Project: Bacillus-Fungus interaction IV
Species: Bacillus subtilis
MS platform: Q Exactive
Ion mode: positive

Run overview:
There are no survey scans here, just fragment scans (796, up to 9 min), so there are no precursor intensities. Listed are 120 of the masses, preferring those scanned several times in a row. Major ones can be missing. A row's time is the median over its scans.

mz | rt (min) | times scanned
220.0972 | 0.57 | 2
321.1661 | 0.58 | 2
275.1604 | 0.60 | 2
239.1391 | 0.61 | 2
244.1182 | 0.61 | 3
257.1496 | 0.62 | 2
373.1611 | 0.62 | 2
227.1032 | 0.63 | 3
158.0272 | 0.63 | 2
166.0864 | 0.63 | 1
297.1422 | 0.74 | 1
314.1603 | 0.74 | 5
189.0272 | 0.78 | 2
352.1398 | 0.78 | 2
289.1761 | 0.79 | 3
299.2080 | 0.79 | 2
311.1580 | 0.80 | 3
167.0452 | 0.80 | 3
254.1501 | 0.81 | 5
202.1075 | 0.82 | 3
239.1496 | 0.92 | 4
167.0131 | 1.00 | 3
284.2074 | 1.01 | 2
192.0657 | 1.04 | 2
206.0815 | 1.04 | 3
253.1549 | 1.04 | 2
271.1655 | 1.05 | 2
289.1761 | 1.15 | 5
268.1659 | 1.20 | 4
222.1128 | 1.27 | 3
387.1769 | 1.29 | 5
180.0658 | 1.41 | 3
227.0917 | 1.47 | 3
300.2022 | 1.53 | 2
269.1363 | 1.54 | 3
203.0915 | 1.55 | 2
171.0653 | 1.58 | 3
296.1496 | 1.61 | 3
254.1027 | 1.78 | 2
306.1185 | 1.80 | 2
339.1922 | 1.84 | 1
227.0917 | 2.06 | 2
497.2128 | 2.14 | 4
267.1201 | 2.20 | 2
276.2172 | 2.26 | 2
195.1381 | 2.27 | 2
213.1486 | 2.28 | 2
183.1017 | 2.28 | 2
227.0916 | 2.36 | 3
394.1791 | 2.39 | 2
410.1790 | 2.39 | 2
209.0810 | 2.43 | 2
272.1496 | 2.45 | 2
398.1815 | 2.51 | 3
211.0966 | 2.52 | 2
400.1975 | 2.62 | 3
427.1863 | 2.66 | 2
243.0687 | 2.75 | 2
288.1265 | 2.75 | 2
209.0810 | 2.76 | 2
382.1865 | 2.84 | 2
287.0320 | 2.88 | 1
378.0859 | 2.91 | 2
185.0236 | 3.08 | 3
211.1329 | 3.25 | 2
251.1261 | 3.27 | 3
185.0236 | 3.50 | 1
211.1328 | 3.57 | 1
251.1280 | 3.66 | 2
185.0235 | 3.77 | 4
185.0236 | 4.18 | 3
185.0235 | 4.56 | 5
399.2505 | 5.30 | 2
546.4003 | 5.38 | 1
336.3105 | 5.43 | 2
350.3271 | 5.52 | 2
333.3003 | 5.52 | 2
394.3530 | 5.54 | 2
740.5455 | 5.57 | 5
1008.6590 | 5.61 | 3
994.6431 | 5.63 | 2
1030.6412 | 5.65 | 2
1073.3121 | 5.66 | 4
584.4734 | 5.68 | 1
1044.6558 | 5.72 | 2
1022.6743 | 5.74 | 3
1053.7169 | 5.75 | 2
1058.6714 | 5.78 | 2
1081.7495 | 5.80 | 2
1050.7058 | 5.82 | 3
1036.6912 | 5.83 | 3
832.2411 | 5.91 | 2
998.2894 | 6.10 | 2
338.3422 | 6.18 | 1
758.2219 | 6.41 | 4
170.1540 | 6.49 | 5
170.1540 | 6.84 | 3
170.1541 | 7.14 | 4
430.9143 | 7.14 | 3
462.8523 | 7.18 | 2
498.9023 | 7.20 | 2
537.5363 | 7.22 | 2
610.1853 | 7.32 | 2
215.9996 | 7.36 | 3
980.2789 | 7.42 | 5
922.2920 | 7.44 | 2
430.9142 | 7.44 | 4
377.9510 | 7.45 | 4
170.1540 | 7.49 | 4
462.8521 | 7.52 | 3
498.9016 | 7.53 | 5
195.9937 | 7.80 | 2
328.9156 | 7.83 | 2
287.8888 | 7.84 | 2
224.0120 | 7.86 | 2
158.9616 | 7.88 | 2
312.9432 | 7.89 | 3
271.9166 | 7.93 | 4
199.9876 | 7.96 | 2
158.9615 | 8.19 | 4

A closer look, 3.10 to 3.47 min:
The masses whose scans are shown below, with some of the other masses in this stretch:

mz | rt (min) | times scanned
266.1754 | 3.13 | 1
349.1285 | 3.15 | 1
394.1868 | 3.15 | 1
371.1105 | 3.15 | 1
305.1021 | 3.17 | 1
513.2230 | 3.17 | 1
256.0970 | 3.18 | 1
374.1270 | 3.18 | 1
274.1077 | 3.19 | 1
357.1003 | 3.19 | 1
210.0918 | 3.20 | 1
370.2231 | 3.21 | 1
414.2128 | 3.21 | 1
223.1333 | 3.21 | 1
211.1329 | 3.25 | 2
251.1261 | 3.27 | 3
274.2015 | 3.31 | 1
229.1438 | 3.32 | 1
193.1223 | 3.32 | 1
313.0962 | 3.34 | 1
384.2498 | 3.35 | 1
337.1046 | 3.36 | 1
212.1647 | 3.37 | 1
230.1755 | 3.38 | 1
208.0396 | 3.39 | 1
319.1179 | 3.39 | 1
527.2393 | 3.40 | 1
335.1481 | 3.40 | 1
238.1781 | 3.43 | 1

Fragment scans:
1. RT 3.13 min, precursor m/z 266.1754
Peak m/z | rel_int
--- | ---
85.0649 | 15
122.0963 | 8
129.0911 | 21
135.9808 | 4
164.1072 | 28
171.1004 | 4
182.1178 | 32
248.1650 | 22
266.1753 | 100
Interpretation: Ion formula C15H24NO3+; adduct and structure open.
Fragment ions:
m/z 85.0649 C5H9O+
m/z 122.0963 C8H12N+
m/z 129.0911 C7H13O2+
m/z 164.1072 C10H14NO+
m/z 182.1178 C10H16NO2+
m/z 248.1650 C15H22NO2+
m/z 266.1753 C15H24NO3+ precursor

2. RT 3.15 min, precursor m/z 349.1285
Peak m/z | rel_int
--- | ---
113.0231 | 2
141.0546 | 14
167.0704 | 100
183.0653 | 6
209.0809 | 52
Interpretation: Ion formula C18H21O7+; adduct and structure open.
Fragment ions:
m/z 141.0546 C7H9O3+
m/z 167.0704 C9H11O3+
m/z 183.0653 C9H11O4+
m/z 209.0809 C11H13O4+

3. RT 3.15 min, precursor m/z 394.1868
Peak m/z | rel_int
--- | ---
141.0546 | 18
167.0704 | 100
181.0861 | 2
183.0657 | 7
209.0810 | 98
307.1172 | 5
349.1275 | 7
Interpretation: C20H28NO7+; most likely C20H24O7 as [M+NH4]+. No structure assigned.
Fragment ions:
m/z 141.0546 C7H9O3+
m/z 167.0704 C9H11O3+
m/z 183.0657 C9H11O4+
m/z 209.0810 C11H13O4+
m/z 307.1172 C16H19O6+
m/z 349.1275 C18H21O7+

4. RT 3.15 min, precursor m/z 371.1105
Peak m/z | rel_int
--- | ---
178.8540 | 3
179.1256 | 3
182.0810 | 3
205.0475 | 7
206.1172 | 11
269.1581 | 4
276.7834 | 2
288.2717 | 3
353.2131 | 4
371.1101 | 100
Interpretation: Ion formula C18H20NaO7+; adduct and structure open. Another ion of the same compound would help confirm this.

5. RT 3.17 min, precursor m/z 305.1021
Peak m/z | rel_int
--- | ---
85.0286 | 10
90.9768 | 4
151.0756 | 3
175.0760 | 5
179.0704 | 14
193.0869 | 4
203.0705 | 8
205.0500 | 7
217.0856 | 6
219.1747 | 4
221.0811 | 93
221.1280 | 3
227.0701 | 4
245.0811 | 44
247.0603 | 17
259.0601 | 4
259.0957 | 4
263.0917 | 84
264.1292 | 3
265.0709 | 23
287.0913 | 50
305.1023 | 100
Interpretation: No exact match. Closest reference: 6,8-dihydroxy-7-[(2R,4R)-4-methoxy-5-oxooxolan-2-yl]-3-methylisochromen-1-one, COC1CC(c2c(O)cc3cc(C)oc(=O)c3c2O)OC1=O ([M+H]+ 307.0812), shifted by -1.9793 (+CH2 -O). 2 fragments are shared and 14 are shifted. Formula C16H16O6, [M+H]+. The scaffold is a hypothesis.
Fragment ions:
m/z 85.0286 C4H5O2+
m/z 151.0756 C9H11O2+
m/z 175.0760 C11H11O2+
m/z 179.0704 C10H11O3+
m/z 203.0705 C12H11O3+
m/z 205.0500 C11H9O4+
m/z 217.0856 C13H13O3+
m/z 221.0811 C12H13O4+
m/z 227.0701 C14H11O3+
m/z 245.0811 C14H13O4+
m/z 247.0603 C13H11O5+
m/z 259.0957 C15H15O4+
m/z 263.0917 C14H15O5+
m/z 265.0709 C13H13O6+
m/z 287.0913 C16H15O5+
m/z 305.1023 C16H17O6+ precursor

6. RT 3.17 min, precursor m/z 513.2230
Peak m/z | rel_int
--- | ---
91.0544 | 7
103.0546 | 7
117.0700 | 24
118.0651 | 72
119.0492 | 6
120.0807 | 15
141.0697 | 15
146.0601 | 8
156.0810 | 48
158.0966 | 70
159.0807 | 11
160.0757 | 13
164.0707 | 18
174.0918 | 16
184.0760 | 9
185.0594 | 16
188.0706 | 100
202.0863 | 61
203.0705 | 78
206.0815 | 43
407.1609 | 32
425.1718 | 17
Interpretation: Best ion formula, uncertain: C27H33N2O8+.
Fragment ions:
m/z 91.0544 C7H7+
m/z 103.0546 C8H7+
m/z 117.0700 C9H9+
m/z 118.0651 C8H8N+
m/z 119.0492 C8H7O+
m/z 120.0807 C8H10N+
m/z 141.0697 C11H9+
m/z 146.0601 C9H8NO+
m/z 156.0810 C11H10N+
m/z 158.0966 C11H12N+
m/z 159.0807 C11H11O+
m/z 160.0757 C10H10NO+
m/z 164.0707 C9H10NO2+
m/z 174.0918 C11H12NO+
m/z 184.0760 C12H10NO+
m/z 185.0594 C12H9O2+
m/z 188.0706 C11H10NO2+
m/z 202.0863 C12H12NO2+
m/z 203.0705 C12H11O3+
m/z 206.0815 C11H12NO3+
m/z 407.1609 C23H23N2O5+
m/z 425.1718 C23H25N2O6+

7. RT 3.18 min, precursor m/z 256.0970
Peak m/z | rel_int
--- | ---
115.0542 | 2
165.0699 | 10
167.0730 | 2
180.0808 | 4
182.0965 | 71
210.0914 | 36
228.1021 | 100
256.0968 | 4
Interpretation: C15H14NO3+; most likely C15H13NO3 as [M+H]+. No structure assigned.
Possible structures for C15H13NO3 [M+H]+ (probability):
O=Cc1ccc2n1C(Cc1ccccc1)C(=O)OC2 (31%)
something else (69%)
Fragment ions:
m/z 165.0699 C13H9+
m/z 180.0808 C13H10N+
m/z 182.0965 C13H12N+
m/z 210.0914 C14H12NO+
m/z 228.1021 C14H14NO2+
m/z 256.0968 C15H14NO3+ precursor

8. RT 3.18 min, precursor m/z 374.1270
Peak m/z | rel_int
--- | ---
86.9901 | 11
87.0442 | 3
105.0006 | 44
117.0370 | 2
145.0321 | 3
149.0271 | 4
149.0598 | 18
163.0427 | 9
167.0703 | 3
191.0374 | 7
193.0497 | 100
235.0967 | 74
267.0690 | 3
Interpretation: Ion formula C16H24NO7S+; adduct and structure open. Likely class: Organooxygen compounds.
Fragment ions:
m/z 86.9901 C3H3OS+
m/z 105.0006 C3H5O2S+
m/z 149.0598 C9H9O2+
m/z 163.0427 C6H11O3S+
m/z 191.0374 C7H11O4S+
m/z 193.0497 C10H9O4+
m/z 235.0967 C13H15O4+

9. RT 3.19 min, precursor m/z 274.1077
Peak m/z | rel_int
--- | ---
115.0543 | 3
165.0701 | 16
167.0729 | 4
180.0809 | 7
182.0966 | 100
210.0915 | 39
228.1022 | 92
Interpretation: C15H16NO4+; most likely C15H15NO4 as [M+H]+. No structure assigned.
Fragment ions:
m/z 165.0701 C13H9+
m/z 180.0809 C13H10N+
m/z 182.0966 C13H12N+
m/z 210.0915 C14H12NO+
m/z 228.1022 C14H14NO2+

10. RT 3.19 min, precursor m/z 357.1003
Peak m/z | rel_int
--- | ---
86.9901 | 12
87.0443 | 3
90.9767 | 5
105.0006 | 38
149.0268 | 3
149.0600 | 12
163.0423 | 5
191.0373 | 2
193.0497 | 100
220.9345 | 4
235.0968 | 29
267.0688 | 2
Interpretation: C16H21O7S+; most likely C16H20O7S as [M+H]+. No structure assigned. Likely class: Organooxygen compounds.
Possible structures for C16H20O7S [M+H]+ (probability):
COc1cc(C(=O)O)cc(C)c1C(=O)CC(C)SCC(O)C(=O)O (in silico) (16%)
COc1cc(O)c(CCSCC(O)C(=O)O)c2c1C(=O)CC(C)O2 (4%)
something else (80%)
Fragment ions:
m/z 86.9901 C3H3OS+
m/z 105.0006 C3H5O2S+
m/z 149.0600 C9H9O2+
m/z 163.0423 C6H11O3S+
m/z 193.0497 C10H9O4+
m/z 235.0968 C13H15O4+

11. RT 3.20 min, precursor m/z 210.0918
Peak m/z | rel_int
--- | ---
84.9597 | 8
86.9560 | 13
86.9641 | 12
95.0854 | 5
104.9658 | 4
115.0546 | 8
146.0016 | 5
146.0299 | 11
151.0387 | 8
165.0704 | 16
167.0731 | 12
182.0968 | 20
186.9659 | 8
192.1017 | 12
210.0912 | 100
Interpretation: Best ion formula, uncertain: C14H12NO+.

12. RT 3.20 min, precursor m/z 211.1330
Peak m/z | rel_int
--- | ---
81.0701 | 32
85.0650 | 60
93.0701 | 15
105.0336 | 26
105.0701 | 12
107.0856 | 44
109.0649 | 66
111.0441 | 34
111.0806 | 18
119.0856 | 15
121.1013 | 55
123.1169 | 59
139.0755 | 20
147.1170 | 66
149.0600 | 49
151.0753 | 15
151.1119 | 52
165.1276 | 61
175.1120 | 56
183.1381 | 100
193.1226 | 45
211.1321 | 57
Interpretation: Ion formula C12H19O3+; adduct and structure open.
Fragment ions:
m/z 81.0701 C6H9+
m/z 85.0650 C5H9O+
m/z 93.0701 C7H9+
m/z 105.0336 C7H5O+
m/z 105.0701 C8H9+
m/z 107.0856 C8H11+
m/z 109.0649 C7H9O+
m/z 111.0441 C6H7O2+
m/z 111.0806 C7H11O+
m/z 119.0856 C9H11+
m/z 121.1013 C9H13+
m/z 123.1169 C9H15+
m/z 139.0755 C8H11O2+
m/z 147.1170 C11H15+
m/z 149.0600 C9H9O2+
m/z 151.0753 C9H11O2+
m/z 151.1119 C10H15O+
m/z 165.1276 C11H17O+
m/z 175.1120 C12H15O+
m/z 183.1381 C11H19O2+
m/z 193.1226 C12H17O2+
m/z 211.1321 C12H19O3+ precursor

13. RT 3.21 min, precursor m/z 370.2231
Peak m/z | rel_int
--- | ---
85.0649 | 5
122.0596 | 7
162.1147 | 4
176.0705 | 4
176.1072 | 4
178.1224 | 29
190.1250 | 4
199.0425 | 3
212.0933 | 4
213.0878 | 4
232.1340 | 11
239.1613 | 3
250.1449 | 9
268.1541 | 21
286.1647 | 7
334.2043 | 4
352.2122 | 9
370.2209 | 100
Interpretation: C19H32NO6+; most likely C19H31NO6 as [M+H]+. No structure assigned.
Fragment ions:
m/z 85.0649 C5H9O+
m/z 122.0596 C7H8NO+
m/z 176.0705 C10H10NO2+
m/z 176.1072 C11H14NO+
m/z 178.1224 C11H16NO+
m/z 250.1449 C14H20NO3+
m/z 268.1541 C14H22NO4+
m/z 286.1647 C14H24NO5+
m/z 352.2122 C19H30NO5+
m/z 370.2209 C19H32NO6+ precursor

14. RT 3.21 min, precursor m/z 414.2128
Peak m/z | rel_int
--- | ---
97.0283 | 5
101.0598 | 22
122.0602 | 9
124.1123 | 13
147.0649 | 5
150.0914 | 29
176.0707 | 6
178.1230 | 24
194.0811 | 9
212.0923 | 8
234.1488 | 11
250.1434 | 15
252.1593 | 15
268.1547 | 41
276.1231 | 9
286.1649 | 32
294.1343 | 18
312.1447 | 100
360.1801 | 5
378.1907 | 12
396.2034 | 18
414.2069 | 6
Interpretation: Best ion formula, uncertain: C20H32NO8+.
Fragment ions:
m/z 97.0283 C5H5O2+
m/z 101.0598 C5H9O2+
m/z 122.0602 C7H8NO+
m/z 124.1123 C8H14N+
m/z 147.0649 C6H11O4+
m/z 150.0914 C9H12NO+
m/z 176.0707 C10H10NO2+
m/z 178.1230 C11H16NO+
m/z 194.0811 C10H12NO3+
m/z 212.0923 C10H14NO4+
m/z 234.1488 C14H20NO2+
m/z 250.1434 C14H20NO3+
m/z 252.1593 C14H22NO3+
m/z 268.1547 C14H22NO4+
m/z 286.1649 C14H24NO5+
m/z 294.1343 C15H20NO5+
m/z 312.1447 C15H22NO6+
m/z 360.1801 C20H26NO5+
m/z 378.1907 C20H28NO6+
m/z 396.2034 C20H30NO7+

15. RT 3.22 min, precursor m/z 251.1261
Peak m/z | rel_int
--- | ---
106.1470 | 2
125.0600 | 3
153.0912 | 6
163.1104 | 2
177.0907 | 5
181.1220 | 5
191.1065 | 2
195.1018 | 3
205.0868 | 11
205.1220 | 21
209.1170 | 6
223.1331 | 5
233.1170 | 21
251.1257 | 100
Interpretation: Best ion formula, uncertain: C12H20NaO4+. Another ion of the same compound would help confirm this.

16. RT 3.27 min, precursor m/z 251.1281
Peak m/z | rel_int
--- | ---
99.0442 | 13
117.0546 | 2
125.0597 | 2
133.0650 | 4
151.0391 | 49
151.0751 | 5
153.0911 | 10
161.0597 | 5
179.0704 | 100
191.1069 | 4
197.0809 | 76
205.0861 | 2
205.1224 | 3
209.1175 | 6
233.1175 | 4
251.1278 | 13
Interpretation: C14H19O4+; most likely C14H18O4 as [M+H]+. No structure assigned.
Fragment ions:
m/z 99.0442 C5H7O2+
m/z 151.0391 C8H7O3+
m/z 151.0751 C9H11O2+
m/z 153.0911 C9H13O2+
m/z 161.0597 C10H9O2+
m/z 179.0704 C10H11O3+
m/z 191.1069 C12H15O2+
m/z 197.0809 C10H13O4+
m/z 209.1175 C12H17O3+
m/z 251.1278 C14H19O4+ precursor

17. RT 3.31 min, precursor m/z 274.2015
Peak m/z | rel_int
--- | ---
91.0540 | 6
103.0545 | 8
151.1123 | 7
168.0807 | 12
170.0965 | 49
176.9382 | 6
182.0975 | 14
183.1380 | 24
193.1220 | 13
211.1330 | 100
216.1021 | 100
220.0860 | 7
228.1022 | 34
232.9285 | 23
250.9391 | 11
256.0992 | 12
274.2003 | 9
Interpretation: C14H28NO4+; most likely C14H24O4 as [M+NH4]+. No structure assigned. Much of the strong signal is not assigned to this ion.

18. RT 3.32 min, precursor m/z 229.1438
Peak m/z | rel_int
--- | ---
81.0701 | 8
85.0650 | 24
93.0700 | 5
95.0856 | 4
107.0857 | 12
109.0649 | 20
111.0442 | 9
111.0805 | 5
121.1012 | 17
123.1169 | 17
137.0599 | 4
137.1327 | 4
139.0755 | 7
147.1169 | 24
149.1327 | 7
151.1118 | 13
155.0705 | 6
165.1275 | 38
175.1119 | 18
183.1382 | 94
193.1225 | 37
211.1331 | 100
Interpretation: C12H21O4+; most likely C12H20O4 as [M+H]+. No structure assigned.
Fragment ions:
m/z 81.0701 C6H9+
m/z 85.0650 C5H9O+
m/z 93.0700 C7H9+
m/z 95.0856 C7H11+
m/z 107.0857 C8H11+
m/z 109.0649 C7H9O+
m/z 111.0442 C6H7O2+
m/z 111.0805 C7H11O+
m/z 121.1012 C9H13+
m/z 123.1169 C9H15+
m/z 137.1327 C10H17+
m/z 139.0755 C8H11O2+
m/z 147.1169 C11H15+
m/z 149.1327 C11H17+
m/z 151.1118 C10H15O+
m/z 155.0705 C8H11O3+
m/z 165.1275 C11H17O+
m/z 175.1119 C12H15O+
m/z 183.1382 C11H19O2+
m/z 193.1225 C12H17O2+
m/z 211.1331 C12H19O3+

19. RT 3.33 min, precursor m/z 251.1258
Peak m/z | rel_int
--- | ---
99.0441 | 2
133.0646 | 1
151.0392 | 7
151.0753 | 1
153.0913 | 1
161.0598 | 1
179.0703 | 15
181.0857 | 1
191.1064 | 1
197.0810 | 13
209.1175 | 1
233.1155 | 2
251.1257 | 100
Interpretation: Comes out with scan 18, and the two masses fit one molecule, C12H20O4, as [M+H]+ there and [M+Na]+ here. So this ion is probably C12H20NaO4+.

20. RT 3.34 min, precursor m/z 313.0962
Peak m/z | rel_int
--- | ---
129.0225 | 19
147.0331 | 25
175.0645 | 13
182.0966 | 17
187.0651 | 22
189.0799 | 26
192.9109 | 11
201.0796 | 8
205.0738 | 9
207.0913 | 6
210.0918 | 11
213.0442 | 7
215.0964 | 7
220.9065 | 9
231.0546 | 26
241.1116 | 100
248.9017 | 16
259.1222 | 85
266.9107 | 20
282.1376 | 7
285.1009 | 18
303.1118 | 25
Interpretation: Probably not a sample metabolite as such: calcium adduct ion, CaC14H20NO3Na+.

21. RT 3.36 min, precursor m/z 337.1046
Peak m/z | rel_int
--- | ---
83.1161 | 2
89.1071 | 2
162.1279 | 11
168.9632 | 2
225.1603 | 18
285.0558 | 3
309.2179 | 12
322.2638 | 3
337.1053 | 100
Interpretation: Low-mass fragments fit 162.1279 C11H16N+, 89.1071 C4H13N2+. No formula scored well. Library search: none.

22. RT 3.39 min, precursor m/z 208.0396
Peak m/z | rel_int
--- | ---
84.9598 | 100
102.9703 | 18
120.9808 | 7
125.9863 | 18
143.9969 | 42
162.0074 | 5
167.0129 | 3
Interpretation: Probably not a sample metabolite as such: calcium adduct ion, CaC7H10N3O2+.

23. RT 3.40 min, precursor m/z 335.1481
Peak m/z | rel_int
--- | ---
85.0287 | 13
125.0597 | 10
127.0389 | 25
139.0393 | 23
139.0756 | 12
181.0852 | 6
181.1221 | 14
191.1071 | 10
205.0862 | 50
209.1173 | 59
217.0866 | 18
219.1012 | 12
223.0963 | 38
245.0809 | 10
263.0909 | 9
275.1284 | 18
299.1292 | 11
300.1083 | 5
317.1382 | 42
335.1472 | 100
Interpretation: Formula C18H22O6 ([M+H]+), rings plus double bonds: 8. No structure assigned.
Fragment ions:
m/z 85.0287 C4H5O2+
m/z 125.0597 C7H9O2+
m/z 127.0389 C6H7O3+
m/z 139.0393 C7H7O3+
m/z 139.0756 C8H11O2+
m/z 181.0852 C10H13O3+
m/z 181.1221 C11H17O2+
m/z 191.1071 C12H15O2+
m/z 205.0862 C12H13O3+
m/z 209.1173 C12H17O3+
m/z 217.0866 C13H13O3+
m/z 219.1012 C13H15O3+
m/z 223.0963 C12H15O4+
m/z 245.0809 C14H13O4+
m/z 263.0909 C14H15O5+
m/z 275.1284 C16H19O4+
m/z 299.1292 C18H19O4+
m/z 317.1382 C18H21O5+
m/z 335.1472 C18H23O6+ precursor

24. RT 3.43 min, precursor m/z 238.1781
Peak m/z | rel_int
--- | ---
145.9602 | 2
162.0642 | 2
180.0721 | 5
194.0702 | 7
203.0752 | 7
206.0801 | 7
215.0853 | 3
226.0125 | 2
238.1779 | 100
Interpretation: Ion formula C12H25NNaO2+; adduct and structure open. Another ion of the same compound would help confirm this.

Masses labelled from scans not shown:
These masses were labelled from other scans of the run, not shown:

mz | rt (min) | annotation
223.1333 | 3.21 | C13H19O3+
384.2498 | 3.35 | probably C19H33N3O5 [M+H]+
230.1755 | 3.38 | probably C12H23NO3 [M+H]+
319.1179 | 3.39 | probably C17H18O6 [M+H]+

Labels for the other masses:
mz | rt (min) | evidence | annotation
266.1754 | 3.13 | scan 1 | C15H24NO3+
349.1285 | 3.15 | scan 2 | C18H21O7+
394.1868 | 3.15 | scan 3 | probably C20H24O7 [M+NH4]+
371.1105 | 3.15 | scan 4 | probably C18H20NaO7+
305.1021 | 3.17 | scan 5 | probably C16H16O6 [M+H]+
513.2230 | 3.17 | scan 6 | tentatively C27H33N2O8+
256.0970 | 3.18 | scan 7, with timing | probably [M+H-H2O]+ of the molecule that gives 274.1077 (C15H15NO4)
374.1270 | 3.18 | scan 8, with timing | probably [M+NH4]+ of the molecule that gives 357.1003 (C16H20O7S)
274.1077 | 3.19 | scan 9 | probably C15H15NO4 [M+H]+
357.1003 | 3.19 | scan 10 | probably C16H20O7S [M+H]+
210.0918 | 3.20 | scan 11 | tentatively C14H12NO+
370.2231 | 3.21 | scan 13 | probably C19H31NO6 [M+H]+
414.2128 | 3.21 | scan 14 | tentatively C20H32NO8+
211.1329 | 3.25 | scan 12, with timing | probably [M+H-H2O]+ of the molecule that gives 229.1438 (C12H20O4)
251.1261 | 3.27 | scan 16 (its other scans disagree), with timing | probably C14H18O4 [M+H]+, though it may just be [M+Na]+ of the molecule that gives 229.1438 (C12H20O4)
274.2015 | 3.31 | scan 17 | probably C14H24O4 [M+NH4]+ (the spectrum may be mixed)
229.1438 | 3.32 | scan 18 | probably C12H20O4 [M+H]+
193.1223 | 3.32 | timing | probably [M+H-2H2O]+ of the molecule that gives 229.1438 (C12H20O4)
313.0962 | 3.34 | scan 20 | probably a calcium adduct ion
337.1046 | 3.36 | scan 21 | unknown
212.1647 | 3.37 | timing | probably [M+H-H2O]+ of the molecule that gives 230.1755 (C12H23NO3)
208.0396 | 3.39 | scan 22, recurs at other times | probably a calcium adduct ion (perhaps background, or a peak's tail)
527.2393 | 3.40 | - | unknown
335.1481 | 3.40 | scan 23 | probably C18H22O6 [M+H]+
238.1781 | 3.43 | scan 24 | probably C12H25NNaO2+

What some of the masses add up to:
- At 3.19 min, 2 masses probably come from one molecule, C15H15NO4: 274.1077 [M+H]+ and 256.0970 [M+H-H2O]+.
- At 3.19 min, 2 masses probably come from one molecule, C16H20O7S: 357.1003 [M+H]+ and 374.1270 [M+NH4]+.
- At 3.32 min, 3 masses probably come from one molecule, C12H20O4: 229.1438 [M+H]+, 211.1329 [M+H-H2O]+ and 193.1223 [M+H-2H2O]+.
- At 3.38 min, 2 masses probably come from one molecule, C12H23NO3: 230.1755 [M+H]+ and 212.1647 [M+H-H2O]+.